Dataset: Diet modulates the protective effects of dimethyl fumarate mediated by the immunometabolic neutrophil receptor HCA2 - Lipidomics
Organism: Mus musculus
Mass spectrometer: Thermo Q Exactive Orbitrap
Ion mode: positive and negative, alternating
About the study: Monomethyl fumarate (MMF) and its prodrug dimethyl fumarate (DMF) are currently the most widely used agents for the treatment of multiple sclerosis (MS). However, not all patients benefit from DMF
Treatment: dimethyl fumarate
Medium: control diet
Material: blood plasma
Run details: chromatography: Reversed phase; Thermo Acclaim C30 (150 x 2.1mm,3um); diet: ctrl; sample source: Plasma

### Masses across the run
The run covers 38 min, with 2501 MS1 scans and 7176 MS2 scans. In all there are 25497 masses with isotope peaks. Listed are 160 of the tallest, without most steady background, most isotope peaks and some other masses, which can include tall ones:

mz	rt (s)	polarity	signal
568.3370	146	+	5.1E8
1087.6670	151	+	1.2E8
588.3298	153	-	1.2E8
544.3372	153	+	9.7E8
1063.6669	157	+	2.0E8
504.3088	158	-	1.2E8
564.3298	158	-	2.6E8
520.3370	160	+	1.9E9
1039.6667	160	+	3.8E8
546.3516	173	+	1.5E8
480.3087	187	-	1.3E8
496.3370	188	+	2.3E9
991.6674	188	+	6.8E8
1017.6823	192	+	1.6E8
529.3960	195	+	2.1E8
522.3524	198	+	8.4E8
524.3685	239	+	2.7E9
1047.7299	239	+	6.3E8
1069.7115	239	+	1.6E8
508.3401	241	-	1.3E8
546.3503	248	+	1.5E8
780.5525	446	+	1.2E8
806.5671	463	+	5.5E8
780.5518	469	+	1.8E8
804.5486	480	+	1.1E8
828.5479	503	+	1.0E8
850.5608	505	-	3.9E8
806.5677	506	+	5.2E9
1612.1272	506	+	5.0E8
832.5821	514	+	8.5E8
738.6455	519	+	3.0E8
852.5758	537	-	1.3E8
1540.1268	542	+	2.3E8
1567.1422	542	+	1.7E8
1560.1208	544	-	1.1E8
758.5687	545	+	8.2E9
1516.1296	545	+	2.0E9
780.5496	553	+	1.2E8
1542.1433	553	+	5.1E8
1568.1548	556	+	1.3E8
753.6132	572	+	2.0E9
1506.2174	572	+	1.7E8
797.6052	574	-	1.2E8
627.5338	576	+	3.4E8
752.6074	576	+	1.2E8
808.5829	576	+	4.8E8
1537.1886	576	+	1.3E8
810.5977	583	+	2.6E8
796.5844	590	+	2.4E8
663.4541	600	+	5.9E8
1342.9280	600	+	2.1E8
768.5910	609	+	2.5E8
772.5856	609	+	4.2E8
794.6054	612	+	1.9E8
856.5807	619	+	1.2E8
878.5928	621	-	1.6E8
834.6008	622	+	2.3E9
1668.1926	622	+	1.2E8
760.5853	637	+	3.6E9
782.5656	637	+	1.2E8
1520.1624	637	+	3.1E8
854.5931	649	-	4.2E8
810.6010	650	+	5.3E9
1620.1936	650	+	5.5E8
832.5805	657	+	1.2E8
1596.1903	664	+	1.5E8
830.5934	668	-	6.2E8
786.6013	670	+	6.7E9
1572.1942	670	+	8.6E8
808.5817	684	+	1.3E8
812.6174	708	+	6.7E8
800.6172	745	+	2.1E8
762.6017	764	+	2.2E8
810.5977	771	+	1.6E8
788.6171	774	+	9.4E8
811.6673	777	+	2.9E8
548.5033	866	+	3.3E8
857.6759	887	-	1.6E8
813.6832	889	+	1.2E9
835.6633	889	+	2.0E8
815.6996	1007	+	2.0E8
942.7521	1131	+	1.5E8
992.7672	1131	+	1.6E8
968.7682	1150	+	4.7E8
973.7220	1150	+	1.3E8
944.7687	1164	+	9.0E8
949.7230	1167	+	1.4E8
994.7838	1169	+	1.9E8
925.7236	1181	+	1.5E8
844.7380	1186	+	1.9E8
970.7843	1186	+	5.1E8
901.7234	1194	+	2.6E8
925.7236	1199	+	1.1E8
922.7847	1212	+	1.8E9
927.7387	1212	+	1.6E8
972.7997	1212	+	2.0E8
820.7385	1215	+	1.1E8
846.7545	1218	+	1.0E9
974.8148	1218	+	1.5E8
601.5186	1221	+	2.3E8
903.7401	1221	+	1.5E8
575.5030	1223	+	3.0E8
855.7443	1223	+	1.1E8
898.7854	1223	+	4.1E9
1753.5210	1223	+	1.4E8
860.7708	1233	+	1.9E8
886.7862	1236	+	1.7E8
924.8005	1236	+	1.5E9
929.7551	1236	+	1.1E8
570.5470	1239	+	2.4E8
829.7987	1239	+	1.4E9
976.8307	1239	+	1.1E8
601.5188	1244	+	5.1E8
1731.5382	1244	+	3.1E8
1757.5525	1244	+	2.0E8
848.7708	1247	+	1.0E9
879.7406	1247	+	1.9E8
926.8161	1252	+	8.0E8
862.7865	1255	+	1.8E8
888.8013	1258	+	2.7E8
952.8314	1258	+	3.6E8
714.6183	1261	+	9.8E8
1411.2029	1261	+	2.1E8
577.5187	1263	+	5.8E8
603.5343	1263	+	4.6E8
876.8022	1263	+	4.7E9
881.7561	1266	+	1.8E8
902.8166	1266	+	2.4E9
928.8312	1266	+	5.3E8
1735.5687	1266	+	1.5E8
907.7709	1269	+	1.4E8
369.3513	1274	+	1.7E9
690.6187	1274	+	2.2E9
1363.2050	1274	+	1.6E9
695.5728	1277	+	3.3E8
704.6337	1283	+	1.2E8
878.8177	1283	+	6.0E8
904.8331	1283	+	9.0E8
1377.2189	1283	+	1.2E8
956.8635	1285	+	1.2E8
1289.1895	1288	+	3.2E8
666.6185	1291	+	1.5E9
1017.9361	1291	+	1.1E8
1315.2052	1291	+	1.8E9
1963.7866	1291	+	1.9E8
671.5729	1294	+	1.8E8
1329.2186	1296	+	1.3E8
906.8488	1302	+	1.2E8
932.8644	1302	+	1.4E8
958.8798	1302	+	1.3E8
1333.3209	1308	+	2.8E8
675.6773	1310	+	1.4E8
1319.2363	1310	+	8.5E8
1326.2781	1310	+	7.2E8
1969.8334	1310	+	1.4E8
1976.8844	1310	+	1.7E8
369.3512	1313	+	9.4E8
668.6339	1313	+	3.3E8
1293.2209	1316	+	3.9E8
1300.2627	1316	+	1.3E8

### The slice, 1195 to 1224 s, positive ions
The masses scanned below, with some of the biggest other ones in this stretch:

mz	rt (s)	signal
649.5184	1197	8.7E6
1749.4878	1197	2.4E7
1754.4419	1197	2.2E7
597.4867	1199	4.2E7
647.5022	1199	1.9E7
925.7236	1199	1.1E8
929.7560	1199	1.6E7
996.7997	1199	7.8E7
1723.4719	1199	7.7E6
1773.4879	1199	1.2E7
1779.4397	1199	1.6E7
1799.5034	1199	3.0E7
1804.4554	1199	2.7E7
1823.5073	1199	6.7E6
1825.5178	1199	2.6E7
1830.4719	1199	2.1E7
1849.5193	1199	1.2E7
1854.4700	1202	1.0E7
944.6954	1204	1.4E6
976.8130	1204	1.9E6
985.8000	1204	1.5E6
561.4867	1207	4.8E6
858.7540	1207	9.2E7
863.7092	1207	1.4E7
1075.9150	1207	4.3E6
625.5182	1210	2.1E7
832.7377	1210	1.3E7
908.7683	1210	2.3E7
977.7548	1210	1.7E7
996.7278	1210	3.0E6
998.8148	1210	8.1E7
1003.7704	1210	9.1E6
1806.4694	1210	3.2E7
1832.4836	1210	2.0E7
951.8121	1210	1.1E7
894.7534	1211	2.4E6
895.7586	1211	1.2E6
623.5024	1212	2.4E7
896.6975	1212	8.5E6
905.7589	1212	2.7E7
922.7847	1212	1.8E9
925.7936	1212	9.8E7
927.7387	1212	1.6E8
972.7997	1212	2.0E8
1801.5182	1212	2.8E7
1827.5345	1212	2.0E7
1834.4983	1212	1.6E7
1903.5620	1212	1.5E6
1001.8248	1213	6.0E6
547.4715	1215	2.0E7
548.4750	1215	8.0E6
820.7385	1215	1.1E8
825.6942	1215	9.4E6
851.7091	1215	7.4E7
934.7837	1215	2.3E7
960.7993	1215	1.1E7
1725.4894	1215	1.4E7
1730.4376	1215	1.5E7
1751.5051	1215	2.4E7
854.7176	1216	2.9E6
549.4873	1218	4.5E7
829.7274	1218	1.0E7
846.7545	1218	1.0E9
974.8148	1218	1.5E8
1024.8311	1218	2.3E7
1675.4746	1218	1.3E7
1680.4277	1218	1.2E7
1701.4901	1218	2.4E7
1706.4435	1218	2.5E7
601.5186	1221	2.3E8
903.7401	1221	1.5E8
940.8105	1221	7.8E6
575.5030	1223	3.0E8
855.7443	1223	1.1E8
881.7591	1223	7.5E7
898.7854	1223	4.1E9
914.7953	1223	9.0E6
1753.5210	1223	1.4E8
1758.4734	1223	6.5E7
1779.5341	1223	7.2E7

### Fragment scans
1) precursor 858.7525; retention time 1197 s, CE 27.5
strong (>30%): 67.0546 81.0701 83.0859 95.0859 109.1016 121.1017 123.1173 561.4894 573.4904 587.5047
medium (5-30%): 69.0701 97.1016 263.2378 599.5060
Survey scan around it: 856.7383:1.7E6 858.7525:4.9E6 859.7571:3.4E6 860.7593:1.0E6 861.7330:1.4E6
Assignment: Lipid: TG 51:4 (C54H96O6, [M+NH4]+). Only the total of carbons and double bonds is known.
Assigned peaks:
  67.0546: C5H7+
  69.0701: C5H9+
  81.0701: C6H9+
  83.0859: C6H11+
  95.0859: C7H11+
  97.1016: C7H13+
  109.1016: C8H13+
  121.1017: C9H13+
  123.1173: C9H15+
  263.2378: C18H31O+
  561.4894: C36H65O4+
  573.4904: C37H65O4+
  587.5047: C38H67O4+
  599.5060: C39H67O4+

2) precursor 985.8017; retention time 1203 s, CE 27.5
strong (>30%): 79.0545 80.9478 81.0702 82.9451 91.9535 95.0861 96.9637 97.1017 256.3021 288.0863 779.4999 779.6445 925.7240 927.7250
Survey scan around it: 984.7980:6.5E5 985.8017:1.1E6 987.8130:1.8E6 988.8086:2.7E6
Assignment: Tentative composition C64H106NO6+. What was isolated is the M+1 isotope of that ion.

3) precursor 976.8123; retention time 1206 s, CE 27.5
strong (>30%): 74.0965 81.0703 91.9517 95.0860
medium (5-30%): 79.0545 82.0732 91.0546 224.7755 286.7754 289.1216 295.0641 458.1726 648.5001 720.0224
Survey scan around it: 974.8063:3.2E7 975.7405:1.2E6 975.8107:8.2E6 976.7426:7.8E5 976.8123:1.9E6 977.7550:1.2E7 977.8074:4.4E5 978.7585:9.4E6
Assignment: Low-mass fragments fit 95.0860 C7H11+, 91.0546 C7H7+, 81.0703 C6H9+, 79.0545 C6H7+, 74.0965 C4H12N+. Often a marker: 91.0546 (benzyl or tropylium); isomers are possible. No confident formula. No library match.

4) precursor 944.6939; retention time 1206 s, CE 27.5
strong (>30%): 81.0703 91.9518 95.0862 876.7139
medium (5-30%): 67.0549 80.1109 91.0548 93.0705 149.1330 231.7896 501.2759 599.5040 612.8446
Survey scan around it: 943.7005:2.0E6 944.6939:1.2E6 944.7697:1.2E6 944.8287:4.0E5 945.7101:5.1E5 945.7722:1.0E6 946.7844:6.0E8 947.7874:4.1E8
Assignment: Low-mass fragments fit 149.1330 C11H17+, 95.0862 C7H11+, 93.0705 C7H9+, 91.0548 C7H7+, 81.0703 C6H9+, 67.0549 C5H7+. Often a marker: 91.0548 (benzyl or tropylium); isomers are possible. No confident formula. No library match. The spectrum may be mixed.

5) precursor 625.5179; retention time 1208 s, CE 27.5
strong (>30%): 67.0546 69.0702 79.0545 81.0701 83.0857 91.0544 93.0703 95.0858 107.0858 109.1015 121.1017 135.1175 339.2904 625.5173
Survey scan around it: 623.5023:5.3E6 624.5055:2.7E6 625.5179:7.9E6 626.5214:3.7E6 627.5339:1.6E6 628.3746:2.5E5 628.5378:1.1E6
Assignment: Ion formula C41H69O4+; adduct and structure open. Likely class: Glycerolipids.
Assigned peaks:
  67.0546: C5H7+
  69.0702: C5H9+
  79.0545: C6H7+
  81.0701: C6H9+
  83.0857: C6H11+
  91.0544: C7H7+
  93.0703: C7H9+
  95.0858: C7H11+
  107.0858: C8H11+
  109.1015: C8H13+
  121.1017: C9H13+
  135.1175: C10H15+
  339.2904: C21H39O3+
  625.5173: C41H69O4+ precursor

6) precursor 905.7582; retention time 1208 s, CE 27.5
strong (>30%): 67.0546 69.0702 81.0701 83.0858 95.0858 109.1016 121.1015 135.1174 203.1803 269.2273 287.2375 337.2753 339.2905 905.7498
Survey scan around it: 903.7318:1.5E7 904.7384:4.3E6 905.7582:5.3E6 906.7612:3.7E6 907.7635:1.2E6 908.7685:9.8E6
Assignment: Tentative composition C59H101O6+.
Assigned peaks:
  67.0546: C5H7+
  69.0702: C5H9+
  81.0701: C6H9+
  83.0858: C6H11+
  95.0858: C7H11+
  109.1016: C8H13+
  121.1015: C9H13+
  135.1174: C10H15+
  203.1803: C15H23+
  269.2273: C20H29+
  287.2375: C20H31O+
  337.2753: C21H37O3+
  339.2905: C21H39O3+

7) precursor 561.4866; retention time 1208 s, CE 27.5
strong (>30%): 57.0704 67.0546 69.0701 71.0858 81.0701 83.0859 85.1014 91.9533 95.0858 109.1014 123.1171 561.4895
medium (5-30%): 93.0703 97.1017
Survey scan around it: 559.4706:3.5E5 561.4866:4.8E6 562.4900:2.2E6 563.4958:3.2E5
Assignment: Ion formula C36H65O4+; adduct and structure open.
Chance of each structure for C36H66O5 [M+H-H2O]+:
  0.04 CCCCCCC(O)CC=CCCCCCCCC(=O)OC(=O)CCCCCCCC=CCC(O)CCCCCC
  0.04 CCCCCC=CCC(CCCCCCCCC(=O)O)OC(CC=CCCCCC)CCCCCCCCC(=O)O
  0.04 CCCCCCC(CC=CCCCCCCCC(=O)O)OC(CC=CCCCCCCCC(=O)O)CCCCCC
  0.03 CCCCCCC(O)CC=CCCCCCCCC(=O)OC(CC=CCCCCCCCC(=O)O)CCCCCC
  0.85 other
Assigned peaks:
  57.0704: C4H9+
  67.0546: C5H7+
  69.0701: C5H9+
  71.0858: C5H11+
  81.0701: C6H9+
  83.0859: C6H11+
  85.1014: C6H13+
  93.0703: C7H9+
  95.0858: C7H11+
  97.1017: C7H13+
  109.1014: C8H13+
  123.1171: C9H15+
  561.4895: C36H65O4+ precursor

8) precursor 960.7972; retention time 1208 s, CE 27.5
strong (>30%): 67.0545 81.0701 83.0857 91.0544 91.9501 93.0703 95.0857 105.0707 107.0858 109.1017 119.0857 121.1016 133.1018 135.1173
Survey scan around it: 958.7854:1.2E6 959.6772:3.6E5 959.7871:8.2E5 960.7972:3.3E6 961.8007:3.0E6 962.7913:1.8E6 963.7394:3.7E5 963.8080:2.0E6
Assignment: Tentative composition C62H104NO6+. What was isolated is the M+2 isotope of that ion.

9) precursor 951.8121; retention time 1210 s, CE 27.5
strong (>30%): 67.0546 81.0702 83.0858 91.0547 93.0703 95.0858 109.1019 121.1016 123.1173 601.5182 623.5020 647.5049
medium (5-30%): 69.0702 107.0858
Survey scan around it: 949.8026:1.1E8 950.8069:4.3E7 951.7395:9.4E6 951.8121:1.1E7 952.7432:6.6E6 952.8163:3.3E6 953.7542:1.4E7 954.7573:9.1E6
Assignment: Tentative composition C60H107N2O6+. This ion alone may not settle the call.
Assigned peaks:
  67.0546: C5H7+
  69.0702: C5H9+
  81.0702: C6H9+
  83.0858: C6H11+
  91.0547: C7H7+
  93.0703: C7H9+
  95.0858: C7H11+
  107.0858: C8H11+
  109.1019: C8H13+
  121.1016: C9H13+
  123.1173: C9H15+
  647.5049: C38H67N2O6+

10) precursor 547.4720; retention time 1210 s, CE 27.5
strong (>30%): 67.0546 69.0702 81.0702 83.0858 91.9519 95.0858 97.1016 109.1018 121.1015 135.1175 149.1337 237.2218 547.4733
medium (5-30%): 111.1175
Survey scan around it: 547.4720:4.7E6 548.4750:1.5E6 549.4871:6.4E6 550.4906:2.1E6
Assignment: Ion formula C35H63O4+; adduct and structure open. Likely class: Glycerolipids.
Assigned peaks:
  67.0546: C5H7+
  69.0702: C5H9+
  81.0702: C6H9+
  83.0858: C6H11+
  95.0858: C7H11+
  97.1016: C7H13+
  109.1018: C8H13+
  111.1175: C8H15+
  121.1015: C9H13+
  135.1175: C10H15+
  149.1337: C11H17+
  237.2218: C16H29O+
  547.4733: C35H63O4+ precursor

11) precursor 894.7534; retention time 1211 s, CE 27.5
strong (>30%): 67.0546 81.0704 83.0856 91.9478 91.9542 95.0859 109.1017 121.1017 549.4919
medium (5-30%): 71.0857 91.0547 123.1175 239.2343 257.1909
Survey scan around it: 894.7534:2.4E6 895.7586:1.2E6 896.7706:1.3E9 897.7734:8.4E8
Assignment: Ion formula C57H100NO6+; adduct and structure open. Likely class: Glycerolipids.
Assigned peaks:
  67.0546: C5H7+
  71.0857: C5H11+
  81.0704: C6H9+
  83.0856: C6H11+
  91.0547: C7H7+
  95.0859: C7H11+
  109.1017: C8H13+
  121.1017: C9H13+
  123.1175: C9H15+
  257.1909: C18H25O+
  549.4919: C35H65O4+

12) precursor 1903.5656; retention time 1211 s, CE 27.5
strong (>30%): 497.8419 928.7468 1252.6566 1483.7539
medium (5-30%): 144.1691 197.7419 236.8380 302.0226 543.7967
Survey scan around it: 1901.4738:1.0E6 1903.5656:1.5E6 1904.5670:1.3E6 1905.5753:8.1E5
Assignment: Tentative composition C124H208NO12+. This ion alone may not settle the call. Some main peaks are unassigned, so the spectrum may be mixed.

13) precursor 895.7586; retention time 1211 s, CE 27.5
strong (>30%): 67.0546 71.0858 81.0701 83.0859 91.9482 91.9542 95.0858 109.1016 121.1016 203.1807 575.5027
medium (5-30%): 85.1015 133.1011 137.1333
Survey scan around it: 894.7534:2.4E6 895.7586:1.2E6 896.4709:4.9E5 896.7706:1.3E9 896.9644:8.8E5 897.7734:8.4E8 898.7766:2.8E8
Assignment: Tentative composition C57H100NO6+. Likely class: Glycerolipids. What was isolated is the M+1 isotope of that ion.

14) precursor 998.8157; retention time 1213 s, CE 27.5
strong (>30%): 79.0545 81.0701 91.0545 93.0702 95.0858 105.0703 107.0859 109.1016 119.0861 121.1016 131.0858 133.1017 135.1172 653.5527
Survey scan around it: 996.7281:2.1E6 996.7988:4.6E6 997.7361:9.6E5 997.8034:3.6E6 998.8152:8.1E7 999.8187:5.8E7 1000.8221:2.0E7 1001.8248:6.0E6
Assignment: Tentative composition C65H108NO6+.
Assigned peaks:
  79.0545: C6H7+
  81.0701: C6H9+
  91.0545: C7H7+
  93.0702: C7H9+
  95.0858: C7H11+
  105.0703: C8H9+
  107.0859: C8H11+
  109.1016: C8H13+
  119.0861: C9H11+
  121.1016: C9H13+
  131.0858: C10H11+
  133.1017: C10H13+
  135.1172: C10H15+
  653.5527: C43H73O4+

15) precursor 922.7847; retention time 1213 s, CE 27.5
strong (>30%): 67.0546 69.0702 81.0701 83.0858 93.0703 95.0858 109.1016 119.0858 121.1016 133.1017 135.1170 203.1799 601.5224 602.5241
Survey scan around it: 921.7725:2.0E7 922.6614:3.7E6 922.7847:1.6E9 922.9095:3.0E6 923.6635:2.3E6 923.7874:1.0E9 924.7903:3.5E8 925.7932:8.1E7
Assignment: Tentative composition C59H104NO6+.
Assigned peaks:
  67.0546: C5H7+
  69.0702: C5H9+
  81.0701: C6H9+
  83.0858: C6H11+
  93.0703: C7H9+
  95.0858: C7H11+
  109.1016: C8H13+
  119.0858: C9H11+
  121.1016: C9H13+
  133.1017: C10H13+
  135.1170: C10H15+
  203.1799: C15H23+
  601.5224: C39H69O4+

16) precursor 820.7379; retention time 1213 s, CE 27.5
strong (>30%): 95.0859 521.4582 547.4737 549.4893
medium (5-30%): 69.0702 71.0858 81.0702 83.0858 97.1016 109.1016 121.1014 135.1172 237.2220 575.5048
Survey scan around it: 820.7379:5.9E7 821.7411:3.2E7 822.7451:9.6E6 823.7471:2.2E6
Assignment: Level 3: TG 48:2 | C51H94O6 | [M+NH4]+. Only the total of carbons and double bonds is known.
Assigned peaks:
  69.0702: C5H9+
  71.0858: C5H11+
  81.0702: C6H9+
  83.0858: C6H11+
  95.0859: C7H11+
  97.1016: C7H13+
  109.1016: C8H13+
  121.1014: C9H13+
  135.1172: C10H15+
  237.2220: C16H29O+
  521.4582: C33H61O4+
  547.4737: C35H63O4+
  549.4893: C35H65O4+
  575.5048: C37H67O4+

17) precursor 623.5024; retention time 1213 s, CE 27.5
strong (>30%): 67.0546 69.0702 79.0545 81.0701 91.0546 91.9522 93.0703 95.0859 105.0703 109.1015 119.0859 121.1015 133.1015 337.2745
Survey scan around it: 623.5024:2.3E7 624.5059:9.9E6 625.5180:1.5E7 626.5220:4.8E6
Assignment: Ion formula C41H67O4+; adduct and structure open. Likely class: Glycerolipids.
Assigned peaks:
  67.0546: C5H7+
  69.0702: C5H9+
  79.0545: C6H7+
  81.0701: C6H9+
  91.0546: C7H7+
  93.0703: C7H9+
  95.0859: C7H11+
  105.0703: C8H9+
  109.1015: C8H13+
  119.0859: C9H11+
  121.1015: C9H13+
  133.1015: C10H13+
  337.2745: C21H37O3+

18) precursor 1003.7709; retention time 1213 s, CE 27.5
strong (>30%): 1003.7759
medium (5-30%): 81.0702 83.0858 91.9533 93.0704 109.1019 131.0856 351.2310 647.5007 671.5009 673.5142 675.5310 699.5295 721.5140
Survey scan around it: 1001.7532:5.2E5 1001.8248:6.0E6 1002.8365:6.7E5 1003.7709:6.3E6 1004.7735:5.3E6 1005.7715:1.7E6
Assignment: Ion formula C65H104NaO6+; adduct and structure open. Likely class: Glycerolipids. This ion alone may not settle the call.
Assigned peaks:
  81.0702: C6H9+
  83.0858: C6H11+
  93.0704: C7H9+
  109.1019: C8H13+
  131.0856: C10H11+
  673.5142: C43H70NaO4+
  675.5310: C43H72NaO4+
  699.5295: C45H72NaO4+
  721.5140: C47H70NaO4+
  1003.7759: C65H104NaO6+ precursor

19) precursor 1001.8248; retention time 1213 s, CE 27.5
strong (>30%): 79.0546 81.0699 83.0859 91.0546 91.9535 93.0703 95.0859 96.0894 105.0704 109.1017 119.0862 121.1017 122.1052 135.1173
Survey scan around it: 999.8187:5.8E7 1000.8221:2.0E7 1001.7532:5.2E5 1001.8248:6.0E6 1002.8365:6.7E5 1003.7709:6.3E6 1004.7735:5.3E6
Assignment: Tentative composition C64H109N2O6+. This ion alone may not settle the call.
Assigned peaks:
  79.0546: C6H7+
  81.0699: C6H9+
  83.0859: C6H11+
  91.0546: C7H7+
  93.0703: C7H9+
  95.0859: C7H11+
  105.0704: C8H9+
  109.1017: C8H13+
  119.0862: C9H11+
  121.1017: C9H13+
  135.1173: C10H15+

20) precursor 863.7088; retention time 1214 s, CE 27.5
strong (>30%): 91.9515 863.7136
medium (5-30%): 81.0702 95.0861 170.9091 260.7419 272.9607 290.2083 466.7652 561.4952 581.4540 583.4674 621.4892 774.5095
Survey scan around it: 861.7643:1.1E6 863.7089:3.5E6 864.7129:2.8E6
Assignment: This mass peaks at the same time as that of scan 1, and together they fit one molecule, C54H96O6, as [M+NH4]+ there and [M+Na]+ here. The ion is then C54H96NaO6+.

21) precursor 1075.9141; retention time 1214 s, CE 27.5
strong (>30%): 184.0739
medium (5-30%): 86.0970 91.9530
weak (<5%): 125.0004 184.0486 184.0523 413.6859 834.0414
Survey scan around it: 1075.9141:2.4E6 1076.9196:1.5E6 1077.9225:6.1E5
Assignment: Tentatively CCCCCC=CCC=CCCCCCCCCCCCC(=O)NC(COP(=O)([O-])OCC[N+](C)(C)C)C(C=CCCCCCCCCCCCCC)OC(=O)CCCCCCCCCC=CCCCCCCCC or a related isomer (C65H123N2O7P, [M+H]+).
Assigned peaks:
  86.0970: C5H12N+
  184.0739: C5H15NO4P+

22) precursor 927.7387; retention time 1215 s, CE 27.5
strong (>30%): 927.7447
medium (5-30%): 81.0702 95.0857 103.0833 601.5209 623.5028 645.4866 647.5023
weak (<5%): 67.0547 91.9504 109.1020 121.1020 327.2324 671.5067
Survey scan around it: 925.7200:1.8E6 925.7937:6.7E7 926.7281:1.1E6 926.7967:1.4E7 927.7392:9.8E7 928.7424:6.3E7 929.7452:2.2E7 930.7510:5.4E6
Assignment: Comes out with scan 15, and the two masses fit one molecule, C59H100O6, as [M+NH4]+ there and [M+Na]+ here. So this ion is probably C59H100NaO6+.
Assigned peaks:
  67.0547: C5H7+
  81.0702: C6H9+
  95.0857: C7H11+
  109.1020: C8H13+
  121.1020: C9H13+
  671.5067: C43H68NaO4+
  927.7447: C59H100NaO6+ precursor

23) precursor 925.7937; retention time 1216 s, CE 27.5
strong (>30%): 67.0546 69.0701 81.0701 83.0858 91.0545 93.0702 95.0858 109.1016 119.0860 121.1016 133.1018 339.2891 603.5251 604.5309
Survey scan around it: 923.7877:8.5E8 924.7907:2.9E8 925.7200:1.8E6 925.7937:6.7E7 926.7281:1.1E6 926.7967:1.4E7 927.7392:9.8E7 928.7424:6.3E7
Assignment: Tentative composition C58H105N2O6+. This ion alone may not settle the call.
Assigned peaks:
  67.0546: C5H7+
  69.0701: C5H9+
  81.0701: C6H9+
  83.0858: C6H11+
  91.0545: C7H7+
  93.0702: C7H9+
  95.0858: C7H11+
  109.1016: C8H13+
  119.0860: C9H11+
  121.1016: C9H13+
  133.1018: C10H13+
  339.2891: C21H39O3+
  604.5309: C38H70NO4+

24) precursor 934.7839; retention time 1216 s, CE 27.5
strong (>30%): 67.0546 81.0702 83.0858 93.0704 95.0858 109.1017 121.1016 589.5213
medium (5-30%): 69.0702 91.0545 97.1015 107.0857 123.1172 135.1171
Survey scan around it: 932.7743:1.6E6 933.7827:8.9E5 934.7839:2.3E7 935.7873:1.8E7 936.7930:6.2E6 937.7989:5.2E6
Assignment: Level 3: TG 57:8 | C60H100O6 | [M+NH4]+. Only the total of carbons and double bonds is known.
Assigned peaks:
  67.0546: C5H7+
  69.0702: C5H9+
  81.0702: C6H9+
  83.0858: C6H11+
  91.0545: C7H7+
  93.0704: C7H9+
  95.0858: C7H11+
  97.1015: C7H13+
  107.0857: C8H11+
  109.1017: C8H13+
  121.1016: C9H13+
  123.1172: C9H15+
  135.1171: C10H15+
  589.5213: C38H69O4+

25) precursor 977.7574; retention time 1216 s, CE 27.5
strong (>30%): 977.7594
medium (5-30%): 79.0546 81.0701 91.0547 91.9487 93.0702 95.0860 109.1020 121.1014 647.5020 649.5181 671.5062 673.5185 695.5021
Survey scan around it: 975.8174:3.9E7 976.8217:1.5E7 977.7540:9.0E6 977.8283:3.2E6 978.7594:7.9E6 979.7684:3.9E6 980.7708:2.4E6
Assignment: Tentative composition C63H102NaO6+.
Assigned peaks:
  79.0546: C6H7+
  81.0701: C6H9+
  91.0547: C7H7+
  93.0702: C7H9+
  95.0860: C7H11+
  109.1020: C8H13+
  121.1014: C9H13+
  977.7594: C63H102NaO6+ precursor

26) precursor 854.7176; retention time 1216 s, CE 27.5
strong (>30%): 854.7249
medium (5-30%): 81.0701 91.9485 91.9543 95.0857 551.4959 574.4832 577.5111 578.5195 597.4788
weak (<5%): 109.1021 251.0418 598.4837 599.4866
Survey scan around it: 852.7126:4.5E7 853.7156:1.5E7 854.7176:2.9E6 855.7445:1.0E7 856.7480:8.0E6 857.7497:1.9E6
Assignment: Ion formula C52H97NNaO6+; adduct and structure open. This ion alone may not settle the call.
Assigned peaks:
  81.0701: C6H9+
  95.0857: C7H11+
  109.1021: C8H13+
  578.5195: C36H68NO4+
  598.4837: C36H65NNaO4+
  854.7249: C52H97NNaO6+ precursor

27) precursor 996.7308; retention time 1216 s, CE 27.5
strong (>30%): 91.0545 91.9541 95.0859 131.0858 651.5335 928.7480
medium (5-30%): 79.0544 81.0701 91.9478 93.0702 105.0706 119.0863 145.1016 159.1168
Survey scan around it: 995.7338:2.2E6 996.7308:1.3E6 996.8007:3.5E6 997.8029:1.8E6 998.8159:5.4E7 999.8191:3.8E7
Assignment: Low-mass fragments fit 145.1016 C11H13+, 131.0858 C10H11+, 119.0863 C9H11+, 105.0706 C8H9+, 95.0859 C7H11+, 93.0702 C7H9+, 91.0545 C7H7+, 81.0701 C6H9+, 79.0544 C6H7+. Often a marker: 91.0545 (benzyl or tropylium); isomers are possible. No confident formula. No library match. The spectrum may be mixed.

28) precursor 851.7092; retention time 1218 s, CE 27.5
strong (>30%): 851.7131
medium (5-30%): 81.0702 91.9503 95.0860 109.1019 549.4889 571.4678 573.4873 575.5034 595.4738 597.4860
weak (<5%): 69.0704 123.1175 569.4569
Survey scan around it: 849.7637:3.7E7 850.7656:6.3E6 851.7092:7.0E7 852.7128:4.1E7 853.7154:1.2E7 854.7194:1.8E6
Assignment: Ion C53H96NaO6+, likely [M+Na]+ of C53H96O6; structure open. Likely class: Glycerolipids.
Assigned peaks:
  69.0704: C5H9+
  81.0702: C6H9+
  95.0860: C7H11+
  109.1019: C8H13+
  123.1175: C9H15+
  571.4678: C35H64NaO4+
  595.4738: C37H64NaO4+
  851.7131: C53H96NaO6+ precursor

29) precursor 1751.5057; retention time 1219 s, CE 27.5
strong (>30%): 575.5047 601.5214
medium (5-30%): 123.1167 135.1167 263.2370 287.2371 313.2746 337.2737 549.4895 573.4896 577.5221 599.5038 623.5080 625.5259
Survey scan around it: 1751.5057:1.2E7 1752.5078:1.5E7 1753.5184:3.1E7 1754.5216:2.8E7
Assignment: Ion formula C112H200NO12+; adduct and structure open. This ion alone may not settle the call. Some main peaks are unassigned, so the spectrum may be mixed.

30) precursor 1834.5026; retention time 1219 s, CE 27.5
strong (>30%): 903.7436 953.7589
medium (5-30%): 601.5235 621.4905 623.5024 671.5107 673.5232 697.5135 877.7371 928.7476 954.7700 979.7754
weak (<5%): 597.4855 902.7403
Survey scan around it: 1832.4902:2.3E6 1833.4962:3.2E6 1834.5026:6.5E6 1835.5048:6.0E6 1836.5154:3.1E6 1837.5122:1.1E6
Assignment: Tentative composition C120H201O12+. This ion alone may not settle the call. Some main peaks are unassigned, so the spectrum may be mixed.

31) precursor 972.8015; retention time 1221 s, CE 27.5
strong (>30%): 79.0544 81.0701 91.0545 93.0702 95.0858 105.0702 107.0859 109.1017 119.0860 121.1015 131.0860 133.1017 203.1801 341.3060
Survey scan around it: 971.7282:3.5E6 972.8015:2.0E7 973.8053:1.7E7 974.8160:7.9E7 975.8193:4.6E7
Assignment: Ion formula C63H106NO6+; adduct and structure open. Likely class: Glycerolipids.
Assigned peaks:
  79.0544: C6H7+
  81.0701: C6H9+
  91.0545: C7H7+
  93.0702: C7H9+
  95.0858: C7H11+
  105.0702: C8H9+
  107.0859: C8H11+
  109.1017: C8H13+
  119.0860: C9H11+
  121.1015: C9H13+
  131.0860: C10H11+
  133.1017: C10H13+
  203.1801: C15H23+
  341.3060: C21H41O3+

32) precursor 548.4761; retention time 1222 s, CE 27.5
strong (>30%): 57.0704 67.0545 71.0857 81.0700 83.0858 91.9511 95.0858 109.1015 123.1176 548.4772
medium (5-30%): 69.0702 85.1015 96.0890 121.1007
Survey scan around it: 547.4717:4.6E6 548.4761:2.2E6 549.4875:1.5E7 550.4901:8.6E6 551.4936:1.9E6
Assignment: Tentative composition C35H63O4+.

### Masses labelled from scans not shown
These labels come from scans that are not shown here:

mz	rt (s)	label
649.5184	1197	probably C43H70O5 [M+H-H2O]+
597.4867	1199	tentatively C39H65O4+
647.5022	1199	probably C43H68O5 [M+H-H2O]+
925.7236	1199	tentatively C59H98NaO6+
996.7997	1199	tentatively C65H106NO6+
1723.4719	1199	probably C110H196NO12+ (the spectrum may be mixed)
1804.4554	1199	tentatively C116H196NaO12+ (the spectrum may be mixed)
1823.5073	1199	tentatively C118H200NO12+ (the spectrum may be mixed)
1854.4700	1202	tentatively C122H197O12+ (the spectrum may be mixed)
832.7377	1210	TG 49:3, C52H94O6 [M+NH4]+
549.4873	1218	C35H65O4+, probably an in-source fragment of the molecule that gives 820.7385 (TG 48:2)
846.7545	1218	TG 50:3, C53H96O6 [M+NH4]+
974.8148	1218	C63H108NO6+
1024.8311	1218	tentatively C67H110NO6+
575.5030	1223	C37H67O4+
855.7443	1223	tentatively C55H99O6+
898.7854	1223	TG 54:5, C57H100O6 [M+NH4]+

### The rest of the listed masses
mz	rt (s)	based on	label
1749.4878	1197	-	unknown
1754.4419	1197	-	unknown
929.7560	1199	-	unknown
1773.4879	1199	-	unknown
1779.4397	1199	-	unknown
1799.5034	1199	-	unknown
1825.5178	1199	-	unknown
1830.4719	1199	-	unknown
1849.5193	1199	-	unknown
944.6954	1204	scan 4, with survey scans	probably an isotope peak of 941.6982
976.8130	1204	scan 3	unknown
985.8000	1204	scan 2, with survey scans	probably an isotope peak of 984.7981
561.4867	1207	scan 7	C36H65O4+
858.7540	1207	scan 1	TG 51:4, C54H96O6 [M+NH4]+
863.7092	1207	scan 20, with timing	probably [M+Na]+ of the molecule that gives 858.7540 (TG 51:4)
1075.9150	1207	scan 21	tentatively CCCCCC=CCC=CCCCCCCCCCCCC(=O)NC(COP(=O)([O-])OCC[N+](C)(C)C)C(C=CCCCCCCCCCCCCC)OC(=O)CCCCCCCCCC=CCCCCCCCC or an isomer, C65H123N2O7P [M+H]+
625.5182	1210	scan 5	C41H69O4+
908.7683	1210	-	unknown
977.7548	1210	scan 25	tentatively C63H102NaO6+
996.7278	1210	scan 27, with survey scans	probably an isotope peak of 995.7291
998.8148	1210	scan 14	tentatively C65H108NO6+
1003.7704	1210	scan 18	probably C65H104NaO6+
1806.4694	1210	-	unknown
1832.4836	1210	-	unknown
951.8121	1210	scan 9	tentatively C60H107N2O6+
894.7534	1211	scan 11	C57H100NO6+
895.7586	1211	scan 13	perhaps an isotope peak of C57H100NO6+
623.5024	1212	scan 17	C41H67O4+
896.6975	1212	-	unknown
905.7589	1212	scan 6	tentatively C59H101O6+
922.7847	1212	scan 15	tentatively C59H104NO6+, which with 927.7387 and 1827.5345 fits [M+NH4]+ of C59H100O6
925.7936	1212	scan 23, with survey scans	probably an isotope peak of 922.7847, and not the ion that its scan alone suggests
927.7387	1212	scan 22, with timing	probably [M+Na]+ of the molecule that gives 922.7847 (tentatively C59H100O6)
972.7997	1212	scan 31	C63H106NO6+
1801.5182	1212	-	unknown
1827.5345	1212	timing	probably [2M+NH4]+ of the molecule that gives 922.7847 (tentatively C59H100O6)
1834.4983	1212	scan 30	tentatively C120H201O12+ (the spectrum may be mixed)
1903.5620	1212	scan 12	tentatively C124H208NO12+ (the spectrum may be mixed)
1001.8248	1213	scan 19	tentatively C64H109N2O6+
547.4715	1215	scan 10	C35H63O4+
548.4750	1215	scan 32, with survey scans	probably an isotope peak of 547.4715
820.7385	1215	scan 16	TG 48:2, C51H94O6 [M+NH4]+
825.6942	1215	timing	probably [M+Na]+ of the molecule that gives 820.7385 (TG 48:2)
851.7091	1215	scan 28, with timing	probably [M+Na]+ of the molecule that gives 846.7545 (TG 50:3)
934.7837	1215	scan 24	TG 57:8, C60H100O6 [M+NH4]+
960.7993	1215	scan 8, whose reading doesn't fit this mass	unknown
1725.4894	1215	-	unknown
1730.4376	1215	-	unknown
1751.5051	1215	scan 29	probably C112H200NO12+ (the spectrum may be mixed)
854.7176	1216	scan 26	probably C52H97NNaO6+
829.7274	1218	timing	probably [M+H]+ of the molecule that gives 846.7545 (TG 50:3)
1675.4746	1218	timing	probably [2M+NH4]+ of the molecule that gives 846.7545 (TG 50:3)
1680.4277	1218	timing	probably [2M+Na]+ of the molecule that gives 846.7545 (TG 50:3)
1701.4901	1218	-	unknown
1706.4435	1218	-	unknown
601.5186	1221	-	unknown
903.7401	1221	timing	probably [M+Na]+ of the molecule that gives 898.7854 (TG 54:5)
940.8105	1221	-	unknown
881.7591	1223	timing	probably [M+H]+ of the molecule that gives 898.7854 (TG 54:5)
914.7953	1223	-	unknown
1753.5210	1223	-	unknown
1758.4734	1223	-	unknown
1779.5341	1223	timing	probably [2M+NH4]+ of the molecule that gives 898.7854 (TG 54:5)

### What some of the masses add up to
- At 1207 s, 2 masses probably come from one molecule, TG 51:4 (C54H96O6): 858.7540 [M+NH4]+ and 863.7092 [M+Na]+.
- At 1212 s, 3 masses probably come from one molecule, C59H100O6: 922.7847 [M+NH4]+, 927.7387 [M+Na]+ and 1827.5345 [2M+NH4]+.
- At 1215 s, 3 masses probably come from one molecule, TG 48:2 (C51H94O6): 820.7385 [M+NH4]+, 825.6942 [M+Na]+ and 549.4873 fragment.
- At 1218 s, 5 masses probably come from one molecule, TG 50:3 (C53H96O6): 846.7545 [M+NH4]+, 829.7274 [M+H]+, 851.7091 [M+Na]+, 1680.4277 [2M+Na]+ and 1675.4746 [2M+NH4]+.
- At 1223 s, 4 masses probably come from one molecule, TG 54:5 (C57H100O6): 898.7854 [M+NH4]+, 881.7591 [M+H]+, 903.7401 [M+Na]+ and 1779.5341 [2M+NH4]+.